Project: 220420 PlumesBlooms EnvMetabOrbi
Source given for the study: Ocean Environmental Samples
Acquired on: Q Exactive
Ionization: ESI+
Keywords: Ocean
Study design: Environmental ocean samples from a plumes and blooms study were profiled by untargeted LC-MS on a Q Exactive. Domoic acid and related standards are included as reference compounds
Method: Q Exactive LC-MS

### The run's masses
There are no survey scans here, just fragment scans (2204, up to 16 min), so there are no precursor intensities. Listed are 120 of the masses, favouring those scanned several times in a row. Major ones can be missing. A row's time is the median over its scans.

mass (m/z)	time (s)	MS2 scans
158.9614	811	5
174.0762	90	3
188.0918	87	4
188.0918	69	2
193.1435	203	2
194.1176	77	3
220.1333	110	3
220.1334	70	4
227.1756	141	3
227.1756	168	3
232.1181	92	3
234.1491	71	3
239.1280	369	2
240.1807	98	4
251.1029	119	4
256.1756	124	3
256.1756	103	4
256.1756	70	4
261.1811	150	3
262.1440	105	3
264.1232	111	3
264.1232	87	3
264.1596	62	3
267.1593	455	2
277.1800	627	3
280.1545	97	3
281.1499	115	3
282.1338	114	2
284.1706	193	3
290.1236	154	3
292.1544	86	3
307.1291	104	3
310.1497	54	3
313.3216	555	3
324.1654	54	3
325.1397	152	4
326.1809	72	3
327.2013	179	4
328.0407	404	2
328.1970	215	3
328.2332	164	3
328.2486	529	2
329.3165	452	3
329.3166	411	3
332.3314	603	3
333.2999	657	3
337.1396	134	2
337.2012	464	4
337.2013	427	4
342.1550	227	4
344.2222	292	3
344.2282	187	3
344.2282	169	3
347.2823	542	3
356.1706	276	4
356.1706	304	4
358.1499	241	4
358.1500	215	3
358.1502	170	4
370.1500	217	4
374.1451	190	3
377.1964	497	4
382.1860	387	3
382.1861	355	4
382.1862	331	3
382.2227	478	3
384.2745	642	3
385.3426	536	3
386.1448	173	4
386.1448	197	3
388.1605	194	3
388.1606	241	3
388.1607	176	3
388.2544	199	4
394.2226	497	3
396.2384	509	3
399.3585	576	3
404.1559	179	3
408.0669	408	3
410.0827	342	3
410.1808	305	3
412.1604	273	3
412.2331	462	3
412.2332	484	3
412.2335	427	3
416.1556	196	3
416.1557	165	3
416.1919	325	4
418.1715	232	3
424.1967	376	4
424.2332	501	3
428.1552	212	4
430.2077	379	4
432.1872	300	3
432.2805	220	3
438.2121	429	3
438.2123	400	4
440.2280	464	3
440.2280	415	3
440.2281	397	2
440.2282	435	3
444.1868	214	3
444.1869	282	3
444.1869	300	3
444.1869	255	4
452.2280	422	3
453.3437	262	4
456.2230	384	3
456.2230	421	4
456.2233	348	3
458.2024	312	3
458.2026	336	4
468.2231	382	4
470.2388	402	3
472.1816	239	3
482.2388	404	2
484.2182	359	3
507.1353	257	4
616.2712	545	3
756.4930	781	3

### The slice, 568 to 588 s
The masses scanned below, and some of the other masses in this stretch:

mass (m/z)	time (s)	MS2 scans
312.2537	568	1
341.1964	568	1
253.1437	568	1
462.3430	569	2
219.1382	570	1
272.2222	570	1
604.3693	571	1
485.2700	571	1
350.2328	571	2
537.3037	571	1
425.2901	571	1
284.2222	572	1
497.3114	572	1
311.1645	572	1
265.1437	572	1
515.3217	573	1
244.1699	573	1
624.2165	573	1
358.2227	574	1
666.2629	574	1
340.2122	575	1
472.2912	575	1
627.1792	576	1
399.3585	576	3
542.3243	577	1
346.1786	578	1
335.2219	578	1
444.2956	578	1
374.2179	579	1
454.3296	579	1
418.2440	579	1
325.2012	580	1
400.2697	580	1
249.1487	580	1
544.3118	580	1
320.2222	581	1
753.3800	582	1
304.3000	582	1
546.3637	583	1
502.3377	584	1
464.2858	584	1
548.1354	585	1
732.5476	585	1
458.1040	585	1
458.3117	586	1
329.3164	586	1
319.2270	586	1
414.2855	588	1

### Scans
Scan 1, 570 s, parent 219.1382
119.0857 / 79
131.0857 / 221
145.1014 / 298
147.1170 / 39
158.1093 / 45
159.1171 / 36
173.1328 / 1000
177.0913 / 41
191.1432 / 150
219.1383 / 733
Composition C14H19O2+; not identified further. Estimated probability 1.00.
Annotated peaks:
  219.1383 = C14H19O2+ (precursor)
  191.1432 = C13H19O+ (CO lost)
  177.0913 = C11H13O2+ (C3H6 lost)
  173.1328 = C13H17+ (CH2O2 lost)
  145.1014 = C11H13+ (C3H6O2 lost)
  131.0857 = C10H11+ (C4H8O2 lost)
  119.0857 = C9H11+ (C5H8O2 lost)

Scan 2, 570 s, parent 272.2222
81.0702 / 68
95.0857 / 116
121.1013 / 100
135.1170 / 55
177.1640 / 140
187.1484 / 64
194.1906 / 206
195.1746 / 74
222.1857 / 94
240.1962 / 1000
Composition C15H30NO3+; not identified further. Estimated probability 1.00.
Annotated peaks:
  240.1962 = C14H26NO2+ (CH4O lost)
  222.1857 = C14H24NO+
  195.1746 = C13H23O+ (C2H7NO2 lost)
  194.1906 = C13H24N+ (C2H6O3 lost)
  187.1484 = C14H19+
  177.1640 = C13H21+
  135.1170 = C10H15+
  121.1013 = C9H13+
  95.0857 = C7H11+ (C8H19NO3 lost)
  81.0702 = C6H9+ (C9H21NO3 lost)

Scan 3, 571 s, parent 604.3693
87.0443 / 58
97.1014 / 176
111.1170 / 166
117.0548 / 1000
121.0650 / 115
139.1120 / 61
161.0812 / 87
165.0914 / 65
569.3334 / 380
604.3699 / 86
Likely formula C30H50O11 ([M+NH4]+, ion C30H54NO11+). Estimated probability 0.99.
Annotated peaks:
  604.3699 = C30H54NO11+ (precursor)
  569.3334 = C30H49O10+ (H2O + NH3 lost)
  165.0914 = C10H13O2+
  161.0812 = C7H13O4+
  139.1120 = C9H15O+
  121.0650 = C8H9O+
  117.0548 = C5H9O3+
  111.1170 = C8H15+
  97.1014 = C7H13+
  87.0443 = C4H7O2+

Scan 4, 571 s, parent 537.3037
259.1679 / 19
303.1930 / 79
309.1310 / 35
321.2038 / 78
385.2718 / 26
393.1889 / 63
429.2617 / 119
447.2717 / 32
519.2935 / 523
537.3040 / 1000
Likely formula C27H46O9 ([M+Na]+, ion C27H46NaO9+). Estimated probability 0.99.
Annotated peaks:
  537.3040 = C27H46NaO9+ (precursor)
  519.2935 = C27H44NaO8+ (H2O lost)
  447.2717 = C24H40NaO6+ (C3H6O3 lost)
  429.2617 = C24H38NaO5+ (C3H8O4 lost)
  393.1889 = C19H30NaO7+ (C8H16O2 lost)
  385.2718 = C23H38NaO3+ (C4H8O6 lost)
  321.2038 = C17H30NaO4+
  309.1310 = C14H22NaO6+
  303.1930 = C17H28NaO3+

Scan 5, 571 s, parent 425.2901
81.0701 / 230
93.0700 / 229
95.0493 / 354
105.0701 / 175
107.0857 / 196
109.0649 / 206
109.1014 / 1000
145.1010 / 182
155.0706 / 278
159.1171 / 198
Likely formula C24H40O6 ([M+H]+, ion C24H41O6+). Estimated probability 0.92.
Annotated peaks:
  159.1171 = C12H15+
  155.0706 = C8H11O3+
  145.1010 = C11H13+
  109.1014 = C8H13+
  109.0649 = C7H9O+
  107.0857 = C8H11+
  105.0701 = C8H9+
  95.0493 = C6H7O+
  93.0700 = C7H9+
  81.0701 = C6H9+

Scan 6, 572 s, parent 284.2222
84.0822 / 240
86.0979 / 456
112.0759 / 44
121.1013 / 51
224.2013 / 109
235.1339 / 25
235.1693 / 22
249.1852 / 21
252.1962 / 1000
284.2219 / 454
Likely formula C16H29NO3 ([M+H]+, ion C16H30NO3+). Estimated probability 0.93.
Ranked candidates for C16H29NO3 [M+H]+:
  O=C(O)CCCCCCCCCC(=O)N1CCCCC1 (in silico) (0.16)
  other (0.84)
Annotated peaks:
  284.2219 = C16H30NO3+ (precursor)
  252.1962 = C15H26NO2+ (CH4O lost)
  224.2013 = C14H26NO+ (C2H4O2 lost)
  121.1013 = C9H13+ (C7H17NO3 lost)
  112.0759 = C6H10NO+ (C10H20O2 lost)

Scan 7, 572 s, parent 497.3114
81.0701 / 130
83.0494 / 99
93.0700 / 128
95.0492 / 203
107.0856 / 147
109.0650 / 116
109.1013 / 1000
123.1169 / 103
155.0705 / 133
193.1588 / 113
Likely formula C27H44O8 ([M+H]+, ion C27H45O8+). Estimated probability 0.85.
Annotated peaks:
  193.1588 = C13H21O+
  155.0705 = C8H11O3+
  123.1169 = C9H15+
  109.1013 = C8H13+
  109.0650 = C7H9O+
  107.0856 = C8H11+
  95.0492 = C6H7O+
  93.0700 = C7H9+
  83.0494 = C5H7O+
  81.0701 = C6H9+

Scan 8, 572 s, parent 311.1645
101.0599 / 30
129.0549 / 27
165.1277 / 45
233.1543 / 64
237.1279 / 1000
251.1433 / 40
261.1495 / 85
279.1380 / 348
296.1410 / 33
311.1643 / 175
Composition C20H23O3+; not identified further. Estimated probability 1.00.
Annotated peaks:
  311.1643 = C20H23O3+ (precursor)
  279.1380 = C19H19O2+ (CH4O lost)
  261.1495 = C16H21O3+ (C4H2 lost)
  251.1433 = C18H19O+ (C2H4O2 lost)
  237.1279 = C17H17O+ (C3H6O2 lost)
  165.1277 = C11H17O+ (C9H6O2 lost)

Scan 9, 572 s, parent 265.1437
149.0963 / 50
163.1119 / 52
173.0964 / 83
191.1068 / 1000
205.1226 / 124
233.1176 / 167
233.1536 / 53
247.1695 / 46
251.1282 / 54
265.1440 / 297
Composition C15H21O4+; not identified further. Estimated probability 1.00.
Annotated peaks:
  265.1440 = C15H21O4+ (precursor)
  251.1282 = C14H19O4+ (CH2 lost)
  233.1176 = C14H17O3+ (CH4O lost)
  205.1226 = C13H17O2+ (C2H4O2 lost)
  191.1068 = C12H15O2+ (C3H6O2 lost)
  173.0964 = C12H13O+ (C3H8O3 lost)
  163.1119 = C11H15O+ (C4H6O3 lost)
  149.0963 = C10H13O+ (C5H8O3 lost)

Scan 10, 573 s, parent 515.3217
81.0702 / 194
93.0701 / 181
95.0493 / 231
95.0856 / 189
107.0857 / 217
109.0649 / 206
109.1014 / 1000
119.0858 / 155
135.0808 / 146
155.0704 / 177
Elutes with scan 4, and together they fit one molecule, C27H46O9, as [M+Na]+ there and [M+H]+ here. So this ion is probably C27H47O9+.
Annotated peaks:
  155.0704 = C8H11O3+
  135.0808 = C9H11O+
  119.0858 = C9H11+
  109.1014 = C8H13+
  109.0649 = C7H9O+
  107.0857 = C8H11+
  95.0856 = C7H11+
  95.0493 = C6H7O+
  93.0701 = C7H9+
  81.0702 = C6H9+

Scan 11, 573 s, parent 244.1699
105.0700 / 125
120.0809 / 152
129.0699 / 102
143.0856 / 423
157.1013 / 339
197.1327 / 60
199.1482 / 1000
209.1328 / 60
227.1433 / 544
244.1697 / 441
Likely formula C16H21NO ([M+H]+, ion C16H22NO+). Estimated probability 0.84.
Annotated peaks:
  244.1697 = C16H22NO+ (precursor)
  227.1433 = C16H19O+ (NH3 lost)
  209.1328 = C16H17+ (H2O + NH3 lost)
  199.1482 = C15H19+ (CH3NO lost)
  197.1327 = C15H17+ (CH5NO lost)
  157.1013 = C12H13+ (C4H9NO lost)
  143.0856 = C11H11+ (C5H11NO lost)
  129.0699 = C10H9+ (C6H13NO lost)
  120.0809 = C8H10N+ (C8H12O lost)
  105.0700 = C8H9+ (C8H13NO lost)

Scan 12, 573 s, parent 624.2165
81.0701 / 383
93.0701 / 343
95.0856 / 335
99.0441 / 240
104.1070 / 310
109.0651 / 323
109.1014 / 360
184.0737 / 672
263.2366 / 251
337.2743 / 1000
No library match. No formula scored well. Small ions: 109.1014 C8H13+, 109.0651 C7H9O+, 104.1070 C5H14NO+, 99.0441 C5H7O2+, 95.0856 C7H11+, 93.0701 C7H9+, 81.0701 C6H9+. Possible markers: 104.1070 (choline).

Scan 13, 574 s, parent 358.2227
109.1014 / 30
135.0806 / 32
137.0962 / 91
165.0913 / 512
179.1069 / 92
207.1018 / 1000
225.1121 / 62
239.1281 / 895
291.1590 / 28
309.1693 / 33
Likely formula C18H28O6 ([M+NH4]+, ion C18H32NO6+). Estimated probability 0.94.
Annotated peaks:
  239.1281 = C13H19O4+ (C5H13NO2 lost)
  225.1121 = C12H17O4+ (C6H15NO2 lost)
  179.1069 = C11H15O2+ (C7H17NO4 lost)
  165.0913 = C10H13O2+ (C8H19NO4 lost)
  137.0962 = C9H13O+

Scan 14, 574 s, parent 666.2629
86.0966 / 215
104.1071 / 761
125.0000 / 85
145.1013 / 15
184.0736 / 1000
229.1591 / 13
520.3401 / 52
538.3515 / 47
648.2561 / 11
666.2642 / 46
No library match. No formula scored well. Small ions: 104.1071 C5H14NO+, 86.0966 C5H12N+. Possible markers: 104.1071 (choline).

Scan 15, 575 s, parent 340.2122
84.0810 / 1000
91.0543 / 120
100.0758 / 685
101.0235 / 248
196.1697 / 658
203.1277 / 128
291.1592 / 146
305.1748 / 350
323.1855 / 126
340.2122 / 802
Composition C18H30NO5+; not identified further. Estimated probability 0.91.
Annotated peaks:
  340.2122 = C18H30NO5+ (precursor)
  323.1855 = C18H27O5+ (NH3 lost)
  305.1748 = C18H25O4+ (H2O + NH3 lost)
  291.1592 = C17H23O4+
  203.1277 = C10H19O4+ (C8H11NO lost)
  196.1697 = C12H22NO+ (C6H8O4 lost)
  101.0235 = C4H5O3+
  91.0543 = C7H7+

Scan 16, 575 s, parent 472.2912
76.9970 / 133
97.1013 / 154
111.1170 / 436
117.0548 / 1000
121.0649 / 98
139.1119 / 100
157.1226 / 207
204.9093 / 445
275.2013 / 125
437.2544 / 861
Likely formula C24H38O8 ([M+NH4]+, ion C24H42NO8+). Estimated probability 0.94.
Annotated peaks:
  437.2544 = C24H37O7+ (H2O + NH3 lost)
  275.2013 = C18H27O2+ (C6H15NO6 lost)
  157.1226 = C9H17O2+
  139.1119 = C9H15O+
  121.0649 = C8H9O+
  117.0548 = C5H9O3+
  111.1170 = C8H15+
  97.1013 = C7H13+

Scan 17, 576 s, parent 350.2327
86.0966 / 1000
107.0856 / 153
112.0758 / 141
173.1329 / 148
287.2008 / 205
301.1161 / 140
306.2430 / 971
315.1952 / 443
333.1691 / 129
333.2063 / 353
Composition C20H32NO4+; not identified further. Estimated probability 1.00.
Annotated peaks:
  333.2063 = C20H29O4+ (NH3 lost)
  315.1952 = C20H27O3+ (H2O + NH3 lost)
  306.2430 = C19H32NO2+ (CO2 lost)
  287.2008 = C19H27O2+ (CH5NO2 lost)
  173.1329 = C13H17+ (C7H15NO4 lost)
  107.0856 = C8H11+

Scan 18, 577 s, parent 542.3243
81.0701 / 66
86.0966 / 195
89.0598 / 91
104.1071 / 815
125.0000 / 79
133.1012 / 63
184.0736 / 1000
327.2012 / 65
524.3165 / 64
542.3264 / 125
[M+H]+ of LPC 20:5, C28H48NO7P (rule-based lipid annotation).
Annotated peaks:
  542.3264 = C28H49NO7P+ (precursor)
  184.0736 = C5H15NO4P+
  133.1012 = C10H13+
  125.0000 = C2H6O4P+
  104.1071 = C5H14NO+
  86.0966 = C5H12N+
  81.0701 = C6H9+

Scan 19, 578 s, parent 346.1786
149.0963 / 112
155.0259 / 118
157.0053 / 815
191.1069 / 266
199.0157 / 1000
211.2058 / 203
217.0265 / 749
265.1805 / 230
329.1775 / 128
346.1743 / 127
Reads as metal adduct ion. Estimated probability 0.50.

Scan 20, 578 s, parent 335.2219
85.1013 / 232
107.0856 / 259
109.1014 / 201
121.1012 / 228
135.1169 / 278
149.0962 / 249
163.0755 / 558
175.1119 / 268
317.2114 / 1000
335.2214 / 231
Likely formula C20H30O4 ([M+H]+, ion C20H31O4+). Estimated probability 0.71.
Annotated peaks:
  335.2214 = C20H31O4+ (precursor)
  317.2114 = C20H29O3+ (H2O lost)
  175.1119 = C12H15O+ (C8H16O3 lost)
  163.0755 = C10H11O2+ (C10H20O2 lost)
  149.0962 = C10H13O+ (C10H18O3 lost)
  135.1169 = C10H15+
  121.1012 = C9H13+
  109.1014 = C8H13+
  107.0856 = C8H11+
  85.1013 = C6H13+

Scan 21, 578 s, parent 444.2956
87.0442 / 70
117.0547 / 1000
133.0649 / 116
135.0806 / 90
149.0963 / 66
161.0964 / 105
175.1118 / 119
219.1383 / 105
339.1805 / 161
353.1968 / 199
Likely formula C23H38O7 ([M+NH4]+, ion C23H42NO7+). This scan alone may not settle the call. Estimated probability 0.89.
Annotated peaks:
  219.1383 = C14H19O2+
  175.1118 = C12H15O+
  161.0964 = C11H13O+
  149.0963 = C10H13O+
  135.0806 = C9H11O+
  133.0649 = C9H9O+
  117.0547 = C5H9O3+
  87.0442 = C4H7O2+

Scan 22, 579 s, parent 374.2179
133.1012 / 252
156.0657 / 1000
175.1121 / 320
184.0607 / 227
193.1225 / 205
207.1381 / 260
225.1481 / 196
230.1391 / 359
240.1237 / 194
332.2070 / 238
Likely formula C18H31NO7 ([M+H]+, ion C18H32NO7+). Estimated probability 0.71.
Annotated peaks:
  332.2070 = C16H30NO6+ (C2H2O lost)
  240.1237 = C12H18NO4+ (C6H14O3 lost)
  230.1391 = C11H20NO4+ (C7H12O3 lost)
  225.1481 = C13H21O3+ (C5H11NO4 lost)
  207.1381 = C13H19O2+ (C5H13NO5 lost)
  193.1225 = C12H17O2+ (C6H15NO5 lost)
  184.0607 = C8H10NO4+ (C10H22O3 lost)
  175.1121 = C12H15O+
  156.0657 = C7H10NO3+
  133.1012 = C10H13+

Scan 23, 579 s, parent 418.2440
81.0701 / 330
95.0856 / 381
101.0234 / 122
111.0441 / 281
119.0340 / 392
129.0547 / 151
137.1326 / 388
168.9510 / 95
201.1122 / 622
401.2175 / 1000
Composition C20H36NO8+; not identified further. Estimated probability 0.98.
Annotated peaks:
  401.2175 = C20H33O8+ (NH3 lost)
  201.1122 = C10H17O4+
  137.1326 = C10H17+
  129.0547 = C6H9O3+
  119.0340 = C4H7O4+
  111.0441 = C6H7O2+
  101.0234 = C4H5O3+
  95.0856 = C7H11+
  81.0701 = C6H9+

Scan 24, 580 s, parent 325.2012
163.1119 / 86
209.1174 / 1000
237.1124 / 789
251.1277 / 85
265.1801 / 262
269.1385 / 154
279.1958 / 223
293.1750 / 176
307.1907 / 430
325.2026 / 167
Composition C18H29O5+; not identified further. Estimated probability 0.97.
Annotated peaks:
  325.2026 = C18H29O5+ (precursor)
  307.1907 = C18H27O4+ (H2O lost)
  293.1750 = C17H25O4+ (CH4O lost)
  279.1958 = C17H27O3+ (CH2O2 lost)
  269.1385 = C14H21O5+ (C4H8 lost)
  265.1801 = C16H25O3+ (C2H4O2 lost)
  251.1277 = C14H19O4+ (C4H10O lost)
  237.1124 = C13H17O4+ (C5H12O lost)
  209.1174 = C12H17O3+ (C6H12O2 lost)
  163.1119 = C11H15O+ (C7H14O4 lost)

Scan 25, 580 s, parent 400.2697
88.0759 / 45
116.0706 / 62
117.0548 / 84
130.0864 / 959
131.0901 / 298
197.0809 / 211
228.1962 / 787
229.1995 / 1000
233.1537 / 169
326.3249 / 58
Tentative composition C21H38NO6+. Estimated probability 0.56.
Annotated peaks:
  228.1962 = C13H26NO2+ (C8H12O4 lost)
  197.0809 = C10H13O4+
  130.0864 = C6H12NO2+
  117.0548 = C5H9O3+
  116.0706 = C5H10NO2+
  88.0759 = C4H10NO+

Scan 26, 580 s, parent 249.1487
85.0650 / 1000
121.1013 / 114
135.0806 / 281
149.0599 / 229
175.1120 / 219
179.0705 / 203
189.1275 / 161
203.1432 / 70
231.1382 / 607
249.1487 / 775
Likely formula C15H20O3 ([M+H]+, ion C15H21O3+). Estimated probability 0.90.
Annotated peaks:
  249.1487 = C15H21O3+ (precursor)
  231.1382 = C15H19O2+ (H2O lost)
  203.1432 = C14H19O+ (CH2O2 lost)
  189.1275 = C13H17O+ (C2H4O2 lost)
  179.0705 = C10H11O3+ (C5H10 lost)
  175.1120 = C12H15O+ (C3H6O2 lost)
  149.0599 = C9H9O2+ (C6H12O lost)
  135.0806 = C9H11O+ (C6H10O2 lost)
  121.1013 = C9H13+ (C6H8O3 lost)
  85.0650 = C5H9O+ (C10H12O2 lost)

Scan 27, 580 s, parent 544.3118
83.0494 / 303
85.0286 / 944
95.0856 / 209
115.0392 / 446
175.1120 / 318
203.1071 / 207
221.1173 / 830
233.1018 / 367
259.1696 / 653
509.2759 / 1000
Composition C27H46NO10+; not identified further. Estimated probability 1.00.
Annotated peaks:
  509.2759 = C27H41O9+ (H2O + NH3 lost)
  259.1696 = C17H23O2+
  233.1018 = C10H17O6+
  221.1173 = C13H17O3+
  203.1071 = C13H15O2+
  175.1120 = C12H15O+
  115.0392 = C5H7O3+
  95.0856 = C7H11+
  85.0286 = C4H5O2+
  83.0494 = C5H7O+

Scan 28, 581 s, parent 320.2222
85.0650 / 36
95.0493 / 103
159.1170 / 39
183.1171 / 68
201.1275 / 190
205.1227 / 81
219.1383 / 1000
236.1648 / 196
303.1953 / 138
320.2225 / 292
Composition C19H30NO3+; not identified further. Estimated probability 0.99.
Annotated peaks:
  320.2225 = C19H30NO3+ (precursor)
  303.1953 = C19H27O3+ (NH3 lost)
  236.1648 = C14H22NO2+ (C5H8O lost)
  219.1383 = C14H19O2+ (C5H11NO lost)
  205.1227 = C13H17O2+ (C6H13NO lost)
  201.1275 = C14H17O+ (C5H13NO2 lost)
  95.0493 = C6H7O+

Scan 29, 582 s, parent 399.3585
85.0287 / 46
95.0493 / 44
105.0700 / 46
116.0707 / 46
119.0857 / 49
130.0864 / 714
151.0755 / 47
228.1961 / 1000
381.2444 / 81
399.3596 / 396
Likely formula C23H46N2O3 ([M+H]+, ion C23H47N2O3+). Estimated probability 0.90.
Annotated peaks:
  399.3596 = C23H47N2O3+ (precursor)
  228.1961 = C13H26NO2+ (C10H21NO lost)
  151.0755 = C9H11O2+
  130.0864 = C6H12NO2+
  119.0857 = C9H11+
  116.0707 = C5H10NO2+
  105.0700 = C8H9+
  95.0493 = C6H7O+
  85.0287 = C4H5O2+

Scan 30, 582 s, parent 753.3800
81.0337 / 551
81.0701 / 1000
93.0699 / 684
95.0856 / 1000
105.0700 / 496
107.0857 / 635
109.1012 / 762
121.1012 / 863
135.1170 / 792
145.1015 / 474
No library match. Formula candidates: C49H53O7+, score 0.21. Small ions: 145.1015 C11H13+, 135.1170 C10H15+, 121.1012 C9H13+, 109.1012 C8H13+, 107.0857 C8H11+, 105.0700 C8H9+, 95.0856 C7H11+, 93.0699 C7H9+, 81.0701 C6H9+, 81.0337 C5H5O+.

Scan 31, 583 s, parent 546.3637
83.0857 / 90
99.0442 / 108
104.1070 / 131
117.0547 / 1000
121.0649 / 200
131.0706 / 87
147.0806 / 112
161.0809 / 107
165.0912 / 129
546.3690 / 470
Likely formula C28H48O9 ([M+NH4]+, ion C28H52NO9+). Estimated probability 0.90.
Annotated peaks:
  546.3690 = C28H52NO9+ (precursor)
  165.0912 = C10H13O2+
  161.0809 = C7H13O4+
  147.0806 = C10H11O+
  131.0706 = C6H11O3+
  121.0649 = C8H9O+
  117.0547 = C5H9O3+
  99.0442 = C5H7O2+
  83.0857 = C6H11+

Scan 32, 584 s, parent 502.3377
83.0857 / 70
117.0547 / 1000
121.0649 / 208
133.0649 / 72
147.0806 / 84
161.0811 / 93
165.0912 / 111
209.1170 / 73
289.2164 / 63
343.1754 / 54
Likely formula C26H44O8 ([M+NH4]+, ion C26H48NO8+). Estimated probability 0.99.
Annotated peaks:
  343.1754 = C17H27O7+ (C9H21NO lost)
  209.1170 = C12H17O3+
  165.0912 = C10H13O2+
  161.0811 = C7H13O4+
  147.0806 = C10H11O+
  133.0649 = C9H9O+
  121.0649 = C8H9O+
  117.0547 = C5H9O3+
  83.0857 = C6H11+

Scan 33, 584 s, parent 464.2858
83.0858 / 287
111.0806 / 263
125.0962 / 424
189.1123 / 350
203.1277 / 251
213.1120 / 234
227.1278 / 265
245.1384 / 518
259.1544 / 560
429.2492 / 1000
Likely formula C22H38O9 ([M+NH4]+, ion C22H42NO9+). Estimated probability 0.96.
Ranked candidates for C22H38O9 [M+NH4]+:
  COC(=O)CCCCCCCC(=O)OCC(O)COC(=O)CCCCCCCC(=O)O (in silico) (0.05)
  COC(=O)CCCCCCCC(=O)OC(CO)COC(=O)CCCCCCCC(=O)O (in silico) (0.04)
  COC(=O)CCCCCCCC(=O)OCC(CO)OC(=O)CCCCCCCC(=O)O (in silico) (0.04)
  other (0.87)
Annotated peaks:
  429.2492 = C22H37O8+ (H2O + NH3 lost)
  259.1544 = C13H23O5+
  245.1384 = C12H21O5+
  227.1278 = C12H19O4+
  213.1120 = C11H17O4+
  203.1277 = C10H19O4+
  189.1123 = C9H17O4+
  125.0962 = C8H13O+
  111.0806 = C7H11O+
  83.0858 = C6H11+

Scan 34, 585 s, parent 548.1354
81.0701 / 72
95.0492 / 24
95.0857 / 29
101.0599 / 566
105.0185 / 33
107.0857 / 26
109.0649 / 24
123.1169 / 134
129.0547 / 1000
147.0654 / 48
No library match. Formula candidates: C32H22NO8+, score 0.18. Small ions: 129.0547 C6H9O3+, 123.1169 C9H15+, 101.0599 C5H9O2+, 81.0701 C6H9+.

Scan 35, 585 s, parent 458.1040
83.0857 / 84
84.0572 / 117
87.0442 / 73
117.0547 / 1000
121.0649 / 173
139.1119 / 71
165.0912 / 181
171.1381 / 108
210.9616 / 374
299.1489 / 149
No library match. Formula candidates: C19H25NO8PS+, score 0.15; C13H26NNaO13P+, score 0.10; C20H25ClNO7S+, score 0.09. Small ions: 171.1381 C10H19O2+, 165.0912 C10H13O2+, 139.1119 C9H15O+, 121.0649 C8H9O+, 117.0547 C5H9O3+, 87.0442 C4H7O2+, 83.0857 C6H11+.

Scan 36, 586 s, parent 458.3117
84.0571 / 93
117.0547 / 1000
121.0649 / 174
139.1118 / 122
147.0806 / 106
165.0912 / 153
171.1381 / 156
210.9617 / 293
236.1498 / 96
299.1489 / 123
Likely formula C24H40O7 ([M+NH4]+, ion C24H44NO7+). Estimated probability 0.95.
Annotated peaks:
  299.1489 = C15H23O6+ (C9H21NO lost)
  236.1498 = C10H22NO5+
  171.1381 = C10H19O2+
  165.0912 = C10H13O2+
  147.0806 = C10H11O+
  139.1118 = C9H15O+
  121.0649 = C8H9O+
  117.0547 = C5H9O3+

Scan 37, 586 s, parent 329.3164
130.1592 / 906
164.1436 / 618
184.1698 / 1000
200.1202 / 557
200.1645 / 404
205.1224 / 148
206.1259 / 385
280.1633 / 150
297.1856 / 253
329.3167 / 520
Tentative composition C19H41N2O2+. The call may need more than this one scan. Estimated probability 0.62.
Annotated peaks:
  329.3167 = C19H41N2O2+ (precursor)
  200.1645 = C11H22NO2+ (C8H19N lost)
  184.1698 = C11H22NO+ (C8H19NO lost)
  164.1436 = C11H18N+
  130.1592 = C8H20N+ (C11H21NO2 lost)

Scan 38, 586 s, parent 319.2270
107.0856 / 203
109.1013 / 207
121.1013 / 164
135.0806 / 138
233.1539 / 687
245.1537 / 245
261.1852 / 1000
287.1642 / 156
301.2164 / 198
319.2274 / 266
Composition C20H31O3+; not identified further. Estimated probability 1.00.
Annotated peaks:
  319.2274 = C20H31O3+ (precursor)
  301.2164 = C20H29O2+ (H2O lost)
  261.1852 = C17H25O2+ (C3H6O lost)
  245.1537 = C16H21O2+ (C4H10O lost)
  233.1539 = C15H21O2+ (C5H10O lost)
  135.0806 = C9H11O+ (C11H20O2 lost)
  121.1013 = C9H13+ (C11H18O3 lost)
  109.1013 = C8H13+
  107.0856 = C8H11+

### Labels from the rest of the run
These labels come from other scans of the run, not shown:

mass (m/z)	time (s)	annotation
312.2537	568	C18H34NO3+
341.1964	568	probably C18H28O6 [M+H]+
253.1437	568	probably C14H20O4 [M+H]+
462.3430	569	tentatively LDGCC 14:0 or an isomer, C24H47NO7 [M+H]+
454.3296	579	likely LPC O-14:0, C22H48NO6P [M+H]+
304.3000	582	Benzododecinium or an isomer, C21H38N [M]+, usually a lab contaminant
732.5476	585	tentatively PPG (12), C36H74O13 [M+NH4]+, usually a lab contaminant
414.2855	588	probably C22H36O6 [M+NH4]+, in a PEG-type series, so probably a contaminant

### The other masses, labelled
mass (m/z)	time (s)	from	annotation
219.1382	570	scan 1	C14H19O2+
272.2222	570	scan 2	C15H30NO3+
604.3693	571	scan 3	probably C30H50O11 [M+NH4]+
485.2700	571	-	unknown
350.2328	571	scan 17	C20H32NO4+
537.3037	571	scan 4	probably C27H46O9 [M+Na]+
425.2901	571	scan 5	probably C24H40O6 [M+H]+
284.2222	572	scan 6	probably C16H29NO3 [M+H]+
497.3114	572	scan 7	probably C27H44O8 [M+H]+
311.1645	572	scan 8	C20H23O3+
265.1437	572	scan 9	C15H21O4+
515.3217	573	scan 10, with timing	probably [M+H]+ of the molecule that gives 537.3037 (C27H46O9)
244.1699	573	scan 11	probably C16H21NO [M+H]+
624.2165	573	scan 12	unknown
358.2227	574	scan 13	probably C18H28O6 [M+NH4]+
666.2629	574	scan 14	unknown
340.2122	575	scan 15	C18H30NO5+
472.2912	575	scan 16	probably C24H38O8 [M+NH4]+
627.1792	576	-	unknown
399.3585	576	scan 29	probably C23H46N2O3 [M+H]+
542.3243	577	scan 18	LPC 20:5, C28H48NO7P [M+H]+
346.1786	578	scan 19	probably a metal adduct ion
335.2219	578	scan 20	probably C20H30O4 [M+H]+
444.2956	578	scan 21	probably C23H38O7 [M+NH4]+
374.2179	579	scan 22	probably C18H31NO7 [M+H]+
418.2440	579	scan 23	C20H36NO8+
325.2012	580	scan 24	C18H29O5+
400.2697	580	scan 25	tentatively C21H38NO6+
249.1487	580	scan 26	probably C15H20O3 [M+H]+
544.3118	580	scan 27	C27H46NO10+
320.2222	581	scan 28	C19H30NO3+
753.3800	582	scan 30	unknown
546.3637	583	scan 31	probably C28H48O9 [M+NH4]+, in a PEG-type series, so probably a contaminant
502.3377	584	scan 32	probably C26H44O8 [M+NH4]+, in a PEG-type series, so probably a contaminant
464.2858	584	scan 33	probably C22H38O9 [M+NH4]+
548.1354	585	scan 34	unknown
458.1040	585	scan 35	unknown
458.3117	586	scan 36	probably C24H40O7 [M+NH4]+, in a PEG-type series, so probably a contaminant
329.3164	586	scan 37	tentatively C19H41N2O2+
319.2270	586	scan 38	C20H31O3+

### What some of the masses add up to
- At 571 s, 2 masses probably come from one molecule, C27H46O9: 537.3037 [M+Na]+ and 515.3217 [M+H]+.